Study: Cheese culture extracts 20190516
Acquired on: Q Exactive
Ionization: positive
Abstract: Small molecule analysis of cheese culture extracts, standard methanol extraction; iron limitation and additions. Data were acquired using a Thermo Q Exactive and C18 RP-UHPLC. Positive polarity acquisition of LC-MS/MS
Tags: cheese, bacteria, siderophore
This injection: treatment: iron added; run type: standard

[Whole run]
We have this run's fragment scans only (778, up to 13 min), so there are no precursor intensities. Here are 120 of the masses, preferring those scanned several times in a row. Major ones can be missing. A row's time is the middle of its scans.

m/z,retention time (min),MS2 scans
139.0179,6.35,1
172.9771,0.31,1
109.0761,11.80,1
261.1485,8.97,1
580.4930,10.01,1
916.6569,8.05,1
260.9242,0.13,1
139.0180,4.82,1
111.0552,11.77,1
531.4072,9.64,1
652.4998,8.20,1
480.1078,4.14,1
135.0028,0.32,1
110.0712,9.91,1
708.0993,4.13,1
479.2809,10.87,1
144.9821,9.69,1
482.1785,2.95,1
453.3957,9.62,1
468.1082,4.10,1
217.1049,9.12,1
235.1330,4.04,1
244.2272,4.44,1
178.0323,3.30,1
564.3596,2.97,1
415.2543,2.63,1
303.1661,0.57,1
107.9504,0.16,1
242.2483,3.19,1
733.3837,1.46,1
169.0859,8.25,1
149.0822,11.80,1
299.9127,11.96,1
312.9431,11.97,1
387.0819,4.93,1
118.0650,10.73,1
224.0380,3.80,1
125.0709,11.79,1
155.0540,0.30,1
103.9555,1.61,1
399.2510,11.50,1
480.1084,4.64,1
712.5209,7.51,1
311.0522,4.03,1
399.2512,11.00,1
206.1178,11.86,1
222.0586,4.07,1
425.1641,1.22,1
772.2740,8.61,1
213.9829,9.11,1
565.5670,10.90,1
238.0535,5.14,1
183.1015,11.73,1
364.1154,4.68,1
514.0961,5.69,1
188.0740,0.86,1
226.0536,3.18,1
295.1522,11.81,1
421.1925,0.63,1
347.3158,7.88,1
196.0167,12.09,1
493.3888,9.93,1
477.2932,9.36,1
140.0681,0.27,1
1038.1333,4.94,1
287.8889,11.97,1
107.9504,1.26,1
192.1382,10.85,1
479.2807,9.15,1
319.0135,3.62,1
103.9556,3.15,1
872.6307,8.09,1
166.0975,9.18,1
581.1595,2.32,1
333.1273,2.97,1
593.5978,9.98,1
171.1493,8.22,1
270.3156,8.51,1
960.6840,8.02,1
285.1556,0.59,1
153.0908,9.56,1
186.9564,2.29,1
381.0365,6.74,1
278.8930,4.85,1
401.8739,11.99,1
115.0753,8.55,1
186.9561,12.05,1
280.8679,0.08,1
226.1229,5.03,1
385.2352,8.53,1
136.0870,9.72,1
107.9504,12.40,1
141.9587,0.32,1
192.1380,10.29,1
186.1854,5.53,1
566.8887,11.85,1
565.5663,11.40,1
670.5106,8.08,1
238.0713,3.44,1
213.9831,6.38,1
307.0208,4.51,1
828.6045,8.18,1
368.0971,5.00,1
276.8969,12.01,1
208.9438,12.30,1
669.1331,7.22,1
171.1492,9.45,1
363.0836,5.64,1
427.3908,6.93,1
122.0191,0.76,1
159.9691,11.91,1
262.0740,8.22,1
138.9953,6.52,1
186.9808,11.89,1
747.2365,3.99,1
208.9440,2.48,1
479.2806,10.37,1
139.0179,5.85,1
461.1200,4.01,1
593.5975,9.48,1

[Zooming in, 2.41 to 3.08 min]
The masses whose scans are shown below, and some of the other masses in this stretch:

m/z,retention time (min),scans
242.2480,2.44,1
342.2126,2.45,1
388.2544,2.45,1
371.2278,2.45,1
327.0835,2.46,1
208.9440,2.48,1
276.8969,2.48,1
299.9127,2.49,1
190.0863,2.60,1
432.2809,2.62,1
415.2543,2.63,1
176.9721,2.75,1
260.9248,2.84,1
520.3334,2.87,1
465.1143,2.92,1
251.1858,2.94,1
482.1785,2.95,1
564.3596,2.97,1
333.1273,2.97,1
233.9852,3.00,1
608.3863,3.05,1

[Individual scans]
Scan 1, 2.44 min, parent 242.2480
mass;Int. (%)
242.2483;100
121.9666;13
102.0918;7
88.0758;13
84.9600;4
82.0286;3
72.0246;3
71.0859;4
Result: Ion C15H32NO+, likely [M+H]+ of C15H31NO; structure open.
Chance of each structure for C15H31NO [M+H]+:
4-undecylmorpholine, CCCCCCCCCCCN1CCOCC1, p=0.27
octapinol, CCCC(CCC)CC1CCN(CCO)CC1, p=0.16
N-tridecylacetamide, CCCCCCCCCCCCCNC(C)=O, p=0.12
Pentadecanamide, CCCCCCCCCCCCCCC(N)=O, p=0.07
other, p=0.38
Assigned peaks:
71.0859: C5H11+
88.0758: C4H10NO+
102.0918: C5H12NO+
242.2483: precursor

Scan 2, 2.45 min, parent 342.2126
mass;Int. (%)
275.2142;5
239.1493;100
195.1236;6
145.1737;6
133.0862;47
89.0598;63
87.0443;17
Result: Ion C14H32NO8+, likely [M+NH4]+ of C14H28O8; structure open.
Chance of each structure for C14H28O8 [M+NH4]+:
COC(=O)CCOCCOCCOCCOCCOCCO, p=0.05
CC(C)(OCCOCCOCCOCCOCCO)C(=O)O (in silico), p=0.04
formylmethyl hexaethylene glycol, O=CCOCCOCCOCCOCCOCCOCCO, p=0.03
other, p=0.88
Assigned peaks:
87.0443: C4H7O2+
89.0598: C4H9O2+
133.0862: C6H13O3+
195.1236: C8H19O5+
239.1493: C10H23O6+

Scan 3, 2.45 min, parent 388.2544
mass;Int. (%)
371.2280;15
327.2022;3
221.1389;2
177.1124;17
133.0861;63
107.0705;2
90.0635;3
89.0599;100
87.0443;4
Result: Best structure, with high confidence: Octaethylene glycol, OCCOCCOCCOCCOCCOCCOCCOCCO (C16H34O9, [M+NH4]+). Class: Organooxygen compounds.
Chance of each structure for C16H34O9 [M+NH4]+:
Octaethylene glycol, OCCOCCOCCOCCOCCOCCOCCOCCO, p=0.90
other, p=0.10
Assigned peaks:
89.0599: C4H9O2+
133.0861: C6H13O3+
177.1124: C8H17O4+
371.2280: C16H35O9+ loss of NH3

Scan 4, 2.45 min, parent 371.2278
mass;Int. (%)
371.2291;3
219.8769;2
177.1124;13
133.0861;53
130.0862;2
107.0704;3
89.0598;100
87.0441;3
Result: Elutes with scan 3, and the two masses fit one molecule, C16H34O9, as [M+NH4]+ there and [M+H]+ here. Best structure, with high confidence: Octaethylene glycol, OCCOCCOCCOCCOCCOCCOCCOCCO (C16H34O9, [M+H]+). Class: Organooxygen compounds.
Chance of each structure for C16H34O9 [M+H]+:
Octaethylene glycol, OCCOCCOCCOCCOCCOCCOCCOCCO, p=0.92
other, p=0.08
Assigned peaks:
89.0598: C4H9O2+
133.0861: C6H13O3+
177.1124: C8H17O4+
371.2291: precursor

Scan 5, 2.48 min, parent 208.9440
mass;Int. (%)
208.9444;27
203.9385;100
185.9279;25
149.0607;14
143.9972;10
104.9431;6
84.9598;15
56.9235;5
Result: Likely inorganic or metal-containing ion.

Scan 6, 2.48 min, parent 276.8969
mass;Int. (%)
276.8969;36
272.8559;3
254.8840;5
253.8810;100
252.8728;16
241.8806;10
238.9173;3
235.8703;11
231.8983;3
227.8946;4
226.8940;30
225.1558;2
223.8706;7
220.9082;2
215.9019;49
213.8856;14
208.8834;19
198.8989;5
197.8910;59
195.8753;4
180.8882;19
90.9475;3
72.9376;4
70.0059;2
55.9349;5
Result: Likely inorganic or metal-containing ion.

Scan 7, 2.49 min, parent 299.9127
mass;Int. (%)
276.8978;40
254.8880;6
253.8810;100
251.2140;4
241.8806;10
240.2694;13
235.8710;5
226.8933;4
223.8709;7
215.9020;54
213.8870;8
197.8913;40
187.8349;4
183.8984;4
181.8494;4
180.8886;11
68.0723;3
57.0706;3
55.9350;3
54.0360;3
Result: Likely inorganic or metal-containing ion.

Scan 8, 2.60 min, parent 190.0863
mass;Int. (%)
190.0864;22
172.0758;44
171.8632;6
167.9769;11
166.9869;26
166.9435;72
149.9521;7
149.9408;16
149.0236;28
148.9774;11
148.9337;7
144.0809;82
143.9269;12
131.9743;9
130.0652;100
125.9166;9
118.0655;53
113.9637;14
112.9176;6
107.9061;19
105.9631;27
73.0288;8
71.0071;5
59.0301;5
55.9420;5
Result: Best ion formula, uncertain: C11H12NO2+. Another ion of the same compound would help confirm this.
Assigned peaks:
73.0288: C3H5O2+
118.0655: C8H8N+ loss of C3H4O2
130.0652: C9H8N+ loss of C2H4O2
144.0809: C10H10N+ loss of CH2O2
172.0758: C11H10NO+ loss of H2O
190.0864: precursor

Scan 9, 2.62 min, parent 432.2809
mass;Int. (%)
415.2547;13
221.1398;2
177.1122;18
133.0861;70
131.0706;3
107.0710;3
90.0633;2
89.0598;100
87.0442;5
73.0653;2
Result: Likely Nonaethylene glycol, OCCOCCOCCOCCOCCOCCOCCOCCOCCO (C18H38O10, [M+NH4]+). Class: Organooxygen compounds.
Chance of each structure for C18H38O10 [M+NH4]+:
Nonaethylene glycol, OCCOCCOCCOCCOCCOCCOCCOCCOCCO, p=0.88
other, p=0.12
Assigned peaks:
87.0442: C4H7O2+
89.0598: C4H9O2+
133.0861: C6H13O3+
177.1122: C8H17O4+
415.2547: C18H39O10+ loss of NH3

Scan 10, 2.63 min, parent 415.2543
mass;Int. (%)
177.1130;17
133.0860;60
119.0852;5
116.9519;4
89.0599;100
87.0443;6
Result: Appears at about the same time as scan 9, and the two masses fit one molecule, C18H38O10, as [M+NH4]+ there and [M+H]+ here. Best structure, with high confidence: Nonaethylene glycol, OCCOCCOCCOCCOCCOCCOCCOCCOCCO (C18H38O10, [M+H]+). Class: Organooxygen compounds.
Chance of each structure for C18H38O10 [M+H]+:
Nonaethylene glycol, OCCOCCOCCOCCOCCOCCOCCOCCOCCO, p=0.92
other, p=0.08
Assigned peaks:
87.0443: C4H7O2+
89.0599: C4H9O2+
119.0852: C9H11+
133.0860: C6H13O3+
177.1130: C8H17O4+

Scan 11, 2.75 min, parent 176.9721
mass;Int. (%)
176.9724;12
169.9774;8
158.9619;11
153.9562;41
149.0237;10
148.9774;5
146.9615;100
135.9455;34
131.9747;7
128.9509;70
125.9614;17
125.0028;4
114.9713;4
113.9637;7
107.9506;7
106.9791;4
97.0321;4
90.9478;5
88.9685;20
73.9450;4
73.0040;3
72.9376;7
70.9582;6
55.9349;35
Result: Likely inorganic or metal-containing ion.

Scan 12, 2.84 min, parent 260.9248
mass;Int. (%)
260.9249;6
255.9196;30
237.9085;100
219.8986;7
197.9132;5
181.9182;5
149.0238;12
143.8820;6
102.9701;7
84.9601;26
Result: Likely inorganic or metal-containing ion.

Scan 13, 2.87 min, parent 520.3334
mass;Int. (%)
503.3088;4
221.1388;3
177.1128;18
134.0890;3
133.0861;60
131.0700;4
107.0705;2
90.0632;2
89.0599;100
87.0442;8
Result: undecaethylene glycol, C22H46O12, [M+NH4]+, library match (level 2). SMILES OCCOCCOCCOCCOCCOCCOCCOCCOCCOCCOCCO.
Assigned peaks:
87.0442: C4H7O2+
89.0599: C4H9O2+
131.0700: C6H11O3+
133.0861: C6H13O3+
177.1128: C8H17O4+
221.1388: C10H21O5+
503.3088: C22H47O12+ loss of NH3

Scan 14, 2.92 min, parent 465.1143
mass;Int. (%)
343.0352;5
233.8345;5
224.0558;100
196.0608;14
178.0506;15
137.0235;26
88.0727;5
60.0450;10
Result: Tentatively 2,3-dihydroxy-N-benzoylserine dimer, O=C(NC(COC(=O)C(CO)NC(=O)c1cccc(O)c1O)C(=O)O)c1cccc(O)c1O or a related isomer (C20H20N2O11, [M+H]+).
Chance of each structure for C20H20N2O11 [M+H]+:
2,3-dihydroxy-N-benzoylserine dimer, O=C(NC(COC(=O)C(CO)NC(=O)c1cccc(O)c1O)C(=O)O)c1cccc(O)c1O, p=0.43
other, p=0.57
Assigned peaks:
60.0450: C2H6NO+
137.0235: C7H5O3+
178.0506: C9H8NO3+
196.0608: C9H10NO4+
224.0558: C10H10NO5+

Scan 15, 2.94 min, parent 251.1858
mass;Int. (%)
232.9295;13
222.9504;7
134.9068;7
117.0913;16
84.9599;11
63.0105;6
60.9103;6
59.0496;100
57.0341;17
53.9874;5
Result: Tentatively Tetrapropylene glycol, CC(O)COC(C)COC(C)COC(C)CO (C12H26O5, [M+H]+). Class: Organooxygen compounds.
Chance of each structure for C12H26O5 [M+H]+:
Tetrapropylene glycol, CC(O)COC(C)COC(C)COC(C)CO, p=0.62
CC(O)COC(C)COCC(C)OCC(C)O, p=0.05
other, p=0.33
Assigned peaks:
57.0341: C3H5O+
59.0496: C3H7O+
117.0913: C6H13O2+

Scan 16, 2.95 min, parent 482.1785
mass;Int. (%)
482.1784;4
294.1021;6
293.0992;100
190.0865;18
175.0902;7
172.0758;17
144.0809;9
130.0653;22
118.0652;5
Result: Tentative formulas, best first: C22H32N3O5S2+ 0.18.

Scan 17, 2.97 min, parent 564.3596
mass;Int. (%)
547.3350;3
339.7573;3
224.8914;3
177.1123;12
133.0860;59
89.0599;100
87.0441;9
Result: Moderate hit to dodecaethylene glycol, OCCOCCOCCOCCOCCOCCOCCOCCOCCOCCOCCOCCO; C24H50O13 as [M+NH4]+. The formula is firmer than the structure. Belongs to Organic oxygen compounds > Organooxygen compounds.
Assigned peaks:
87.0441: C4H7O2+
89.0599: C4H9O2+
133.0860: C6H13O3+
177.1123: C8H17O4+
547.3350: C24H51O13+ loss of NH3

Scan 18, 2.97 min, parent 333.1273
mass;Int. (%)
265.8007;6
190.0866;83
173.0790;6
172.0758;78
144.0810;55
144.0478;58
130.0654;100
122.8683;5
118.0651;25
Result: Tentative formulas, best first: C17H21N2O3S+ 0.83. If right, neutral C17H20N2O3S, [M+H]+. If C17H21N2O3S+: fragments: 190.0866 C11H12NO2+, 172.0758 C11H10NO+, 144.0810 C10H10N+, 144.0478 C6H10NOS+, 130.0654 C9H8N+, 118.0651 C8H8N+.

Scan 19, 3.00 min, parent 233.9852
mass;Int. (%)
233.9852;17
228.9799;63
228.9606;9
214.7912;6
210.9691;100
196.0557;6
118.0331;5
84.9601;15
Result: Likely inorganic or metal-containing ion.

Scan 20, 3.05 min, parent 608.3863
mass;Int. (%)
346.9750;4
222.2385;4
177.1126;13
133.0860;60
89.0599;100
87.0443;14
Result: Best structure, with high confidence: HO-PEG13-OH, OCCOCCOCCOCCOCCOCCOCCOCCOCCOCCOCCOCCOCCO (C26H54O14, [M+NH4]+). Class: Organooxygen compounds.
Chance of each structure for C26H54O14 [M+NH4]+:
HO-PEG13-OH, OCCOCCOCCOCCOCCOCCOCCOCCOCCOCCOCCOCCOCCO, p=0.97
other, p=0.03
Assigned peaks:
87.0443: C4H7O2+
89.0599: C4H9O2+
133.0860: C6H13O3+
177.1126: C8H17O4+

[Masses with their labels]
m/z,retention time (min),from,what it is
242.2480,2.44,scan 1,probably C15H31NO [M+H]+
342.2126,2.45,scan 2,probably C14H28O8 [M+NH4]+
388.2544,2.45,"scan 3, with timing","probably [M+NH4]+ of the molecule that gives 371.2278 (Octaethylene glycol), usually a lab contaminant"
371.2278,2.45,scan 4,"Octaethylene glycol, C16H34O9 [M+H]+, usually a lab contaminant"
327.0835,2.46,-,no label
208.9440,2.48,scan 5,probably an inorganic or metal-containing ion
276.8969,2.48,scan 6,probably an inorganic or metal-containing ion
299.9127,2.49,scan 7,probably an inorganic or metal-containing ion
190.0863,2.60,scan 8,tentatively C11H12NO2+
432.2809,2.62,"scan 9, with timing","probably [M+NH4]+ of the molecule that gives 415.2543 (Nonaethylene glycol), usually a lab contaminant"
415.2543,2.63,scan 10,"Nonaethylene glycol, C18H38O10 [M+H]+, usually a lab contaminant"
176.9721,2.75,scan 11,probably an inorganic or metal-containing ion
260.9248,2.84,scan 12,probably an inorganic or metal-containing ion
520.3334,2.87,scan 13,"putatively undecaethylene glycol, C22H46O12 [M+NH4]+, usually a lab contaminant"
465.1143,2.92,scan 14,"tentatively 2,3-dihydroxy-N-benzoylserine dimer or an isomer, C20H20N2O11 [M+H]+"
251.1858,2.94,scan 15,"tentatively Tetrapropylene glycol, C12H26O5 [M+H]+, usually a lab contaminant"
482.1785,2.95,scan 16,no label
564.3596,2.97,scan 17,"tentatively dodecaethylene glycol or an isomer, C24H50O13 [M+NH4]+, usually a lab contaminant"
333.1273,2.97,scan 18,no label
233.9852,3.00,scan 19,probably an inorganic or metal-containing ion
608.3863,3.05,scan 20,"HO-PEG13-OH, C26H54O14 [M+NH4]+, usually a lab contaminant"

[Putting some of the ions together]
- At 2.45 min, 2 masses probably come from one molecule, Octaethylene glycol (C16H34O9), usually a lab contaminant: 371.2278 [M+H]+ and 388.2544 [M+NH4]+.
- At 2.63 min, 2 masses probably come from one molecule, Nonaethylene glycol (C18H38O10), usually a lab contaminant: 415.2543 [M+H]+ and 432.2809 [M+NH4]+.